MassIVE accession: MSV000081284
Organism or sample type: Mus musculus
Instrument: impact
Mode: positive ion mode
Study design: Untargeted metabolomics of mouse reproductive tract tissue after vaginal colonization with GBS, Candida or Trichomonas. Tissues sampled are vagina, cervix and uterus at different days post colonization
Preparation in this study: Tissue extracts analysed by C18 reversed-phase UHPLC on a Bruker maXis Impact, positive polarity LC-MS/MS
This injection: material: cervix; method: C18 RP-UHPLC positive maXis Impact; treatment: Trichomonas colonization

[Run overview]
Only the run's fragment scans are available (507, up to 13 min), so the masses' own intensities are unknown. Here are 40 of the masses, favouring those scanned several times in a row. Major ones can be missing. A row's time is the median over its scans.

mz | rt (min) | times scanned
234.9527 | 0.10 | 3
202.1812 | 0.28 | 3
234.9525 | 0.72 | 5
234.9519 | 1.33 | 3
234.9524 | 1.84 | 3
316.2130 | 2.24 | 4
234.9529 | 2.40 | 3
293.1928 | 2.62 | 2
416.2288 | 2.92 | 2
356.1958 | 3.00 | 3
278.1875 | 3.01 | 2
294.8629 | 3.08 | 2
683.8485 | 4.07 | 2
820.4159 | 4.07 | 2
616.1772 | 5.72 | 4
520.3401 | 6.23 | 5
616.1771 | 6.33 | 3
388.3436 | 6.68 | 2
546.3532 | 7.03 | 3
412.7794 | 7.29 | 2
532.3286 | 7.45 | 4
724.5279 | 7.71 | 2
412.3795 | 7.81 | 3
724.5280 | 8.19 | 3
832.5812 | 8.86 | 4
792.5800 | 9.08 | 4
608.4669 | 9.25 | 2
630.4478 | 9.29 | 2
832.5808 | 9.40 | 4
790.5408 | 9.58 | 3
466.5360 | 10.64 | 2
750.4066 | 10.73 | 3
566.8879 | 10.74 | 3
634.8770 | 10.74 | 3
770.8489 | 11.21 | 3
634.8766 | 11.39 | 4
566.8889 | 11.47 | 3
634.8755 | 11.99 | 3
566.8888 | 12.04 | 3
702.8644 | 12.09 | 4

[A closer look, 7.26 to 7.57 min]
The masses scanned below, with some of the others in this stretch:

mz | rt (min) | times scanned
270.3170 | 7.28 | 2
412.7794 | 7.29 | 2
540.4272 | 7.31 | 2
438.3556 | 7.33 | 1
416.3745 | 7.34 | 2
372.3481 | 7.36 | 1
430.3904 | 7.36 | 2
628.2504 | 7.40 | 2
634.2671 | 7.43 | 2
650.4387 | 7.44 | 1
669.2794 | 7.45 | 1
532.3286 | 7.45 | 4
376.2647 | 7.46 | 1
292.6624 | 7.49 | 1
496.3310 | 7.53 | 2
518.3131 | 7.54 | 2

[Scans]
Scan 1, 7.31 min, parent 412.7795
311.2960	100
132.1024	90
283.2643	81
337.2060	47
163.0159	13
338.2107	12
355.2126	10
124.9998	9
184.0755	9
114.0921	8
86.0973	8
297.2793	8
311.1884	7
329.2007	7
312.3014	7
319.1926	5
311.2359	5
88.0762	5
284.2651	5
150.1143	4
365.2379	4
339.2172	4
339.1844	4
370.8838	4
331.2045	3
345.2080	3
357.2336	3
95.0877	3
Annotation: Low-mass fragments fit 88.0762 C4H10NO+, 86.0973 C5H12N+. No formula scored well. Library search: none.

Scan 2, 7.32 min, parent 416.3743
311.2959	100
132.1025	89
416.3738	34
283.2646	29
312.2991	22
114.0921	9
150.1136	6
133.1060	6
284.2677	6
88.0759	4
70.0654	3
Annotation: [M+H]+ of C24H49NO4; a weak lead is CCCCCCCCCCCCCCCCCC(=O)OCCN(CCO)CCO or something close to it. Class: Fatty Acyls.
Assigned peaks: m/z 416.3738 C24H50NO4+ (precursor); m/z 311.2959 C20H39O2+; m/z 283.2646 C18H35O2+; m/z 150.1136 C6H16NO3+; m/z 132.1025 C6H14NO2+; m/z 114.0921 C6H12NO+; m/z 88.0759 C4H10NO+

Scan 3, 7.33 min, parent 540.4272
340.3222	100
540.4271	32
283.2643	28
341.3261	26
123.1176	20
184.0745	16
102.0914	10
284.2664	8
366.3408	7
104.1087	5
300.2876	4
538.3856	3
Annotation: Ion C31H58NO6+, likely [M+H]+ of C31H57NO6; structure open. Class: Fatty Acyls.
Candidates for C31H57NO6 [M+H]+, with the chance of each: CCCCCCCCCCCCCCCC(=O)OCCN1C(C)(C)CC(OC(=O)CCC(=O)O)CC1(C)C (in silico), p=23%; not listed, p=77%
Assigned peaks: m/z 540.4271 C31H58NO6+ (precursor); m/z 366.3408 C23H44NO2+; m/z 340.3222 C21H42NO2+; m/z 283.2643 C18H35O2+; m/z 123.1176 C9H15+; m/z 102.0914 C5H12NO+

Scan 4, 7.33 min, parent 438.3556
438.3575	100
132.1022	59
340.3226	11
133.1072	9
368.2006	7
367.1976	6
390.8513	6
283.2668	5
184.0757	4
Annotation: Appears at about the same time as scan 2, and the two masses fit one molecule, C24H49NO4, as [M+H]+ there and [M+Na]+ here. The ion is then C24H49NNaO4+.
Candidates for C24H49NO4 [M+Na]+, with the chance of each: CCCCCCCCCCCCCCCCCC(=O)OCCN(CCO)CCO, p=45%; not listed, p=55%
Assigned peaks: m/z 438.3575 C24H49NNaO4+ (precursor); m/z 340.3226 C21H42NO2+ (loss of C3H7NaO2); m/z 132.1022 C6H14NO2+

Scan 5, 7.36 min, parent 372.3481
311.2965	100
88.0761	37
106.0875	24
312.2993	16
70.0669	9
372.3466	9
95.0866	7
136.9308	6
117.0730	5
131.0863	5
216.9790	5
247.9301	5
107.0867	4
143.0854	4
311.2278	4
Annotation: [M+H]+ of C22H45NO3; a weak lead is N,N-bis(2-hydroxyethyl)octadecanamide, CCCCCCCCCCCCCCCCCC(=O)N(CCO)CCO or something close to it. Class: Fatty Acyls.
Candidates for C22H45NO3 [M+H]+, with the chance of each: N,N-bis(2-hydroxyethyl)octadecanamide, CCCCCCCCCCCCCCCCCC(=O)N(CCO)CCO, p=35%; 2-(2-hydroxyethylamino)ethyl octadecanoate, CCCCCCCCCCCCCCCCCC(=O)OCCNCCO, p=4%; not listed, p=61%
Assigned peaks: m/z 372.3466 C22H46NO3+ (precursor); m/z 311.2965 C20H39O2+ (loss of C2H7NO); m/z 131.0863 C10H11+; m/z 107.0867 C8H11+; m/z 106.0875 C4H12NO2+; m/z 95.0866 C7H11+; m/z 88.0761 C4H10NO+

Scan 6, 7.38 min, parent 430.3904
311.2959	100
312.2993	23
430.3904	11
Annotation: [M]+ of C25H52NO4; a weak lead is bis(2-hydroxyethyl)-methyl-(2-octadecanoyloxyethyl)azanium, CCCCCCCCCCCCCCCCCC(=O)OCC[N+](C)(CCO)CCO or something close to it.
Assigned peaks: m/z 430.3904 C25H52NO4+ (precursor); m/z 311.2959 C20H39O2+

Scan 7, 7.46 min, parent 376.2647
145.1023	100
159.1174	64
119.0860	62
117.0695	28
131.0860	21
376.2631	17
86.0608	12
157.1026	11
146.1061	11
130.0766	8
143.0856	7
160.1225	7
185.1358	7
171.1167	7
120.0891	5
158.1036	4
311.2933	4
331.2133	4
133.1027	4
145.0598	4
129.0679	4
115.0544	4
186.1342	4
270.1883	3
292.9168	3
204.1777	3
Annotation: Ion C26H34NO+, likely [M+H]+ of C26H33NO; structure open.
Assigned peaks: m/z 376.2631 C26H34NO+ (precursor); m/z 159.1174 C12H15+; m/z 157.1026 C12H13+; m/z 145.1023 C11H13+; m/z 143.0856 C11H11+; m/z 131.0860 C10H11+; m/z 119.0860 C9H11+; m/z 117.0695 C9H9+; m/z 86.0608 C4H8NO+

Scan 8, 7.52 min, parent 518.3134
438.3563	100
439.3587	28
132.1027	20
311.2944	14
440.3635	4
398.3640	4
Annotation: Ion C24H49NNaO7S+, likely [M+Na]+ of C24H49NO7S; structure open.
Candidates for C24H49NO7S [M+Na]+, with the chance of each: CCCCCCCCCCCCCCCCCC(=O)OCCN(CCO)CCOS(=O)(=O)O (in silico), p=21%; not listed, p=79%
Assigned peaks: m/z 438.3563 C24H49NNaO4+ (loss of SO3); m/z 311.2944 C20H39O2+; m/z 132.1027 C6H14NO2+

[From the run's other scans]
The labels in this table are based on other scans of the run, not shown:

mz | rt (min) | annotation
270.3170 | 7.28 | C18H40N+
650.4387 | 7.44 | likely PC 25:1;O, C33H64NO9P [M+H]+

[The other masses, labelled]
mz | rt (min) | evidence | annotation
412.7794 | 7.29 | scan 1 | not assigned
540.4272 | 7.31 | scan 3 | probably C31H57NO6 [M+H]+
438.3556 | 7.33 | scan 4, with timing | probably [M+Na]+ of the molecule that gives 416.3745 (tentatively CCCCCCCCCCCCCCCCCC(=O)OCCN(CCO)CCO or an isomer), usually a lab contaminant
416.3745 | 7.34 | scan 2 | tentatively CCCCCCCCCCCCCCCCCC(=O)OCCN(CCO)CCO or an isomer, C24H49NO4 [M+H]+, usually a lab contaminant
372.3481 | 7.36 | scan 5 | tentatively N,N-bis(2-hydroxyethyl)octadecanamide or an isomer, C22H45NO3 [M+H]+, usually a lab contaminant
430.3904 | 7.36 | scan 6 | tentatively bis(2-hydroxyethyl)-methyl-(2-octadecanoyloxyethyl)azanium or an isomer, C25H52NO4 [M]+, usually a lab contaminant
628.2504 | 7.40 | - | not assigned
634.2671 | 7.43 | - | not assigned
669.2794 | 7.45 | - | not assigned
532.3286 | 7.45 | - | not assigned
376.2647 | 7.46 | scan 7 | probably C26H33NO [M+H]+
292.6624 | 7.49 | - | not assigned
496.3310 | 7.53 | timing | probably [M+H]+ of the molecule that gives 518.3131 (C24H49NO7S)
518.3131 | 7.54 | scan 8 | probably C24H49NO7S [M+Na]+

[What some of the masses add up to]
- At 7.34 min, 2 masses probably come from one molecule, tentatively CCCCCCCCCCCCCCCCCC(=O)OCCN(CCO)CCO or an isomer (C24H49NO4), usually a lab contaminant: 416.3745 [M+H]+ and 438.3556 [M+Na]+.
- At 7.54 min, 2 masses probably come from one molecule, C24H49NO7S: 518.3131 [M+Na]+ and 496.3310 [M+H]+.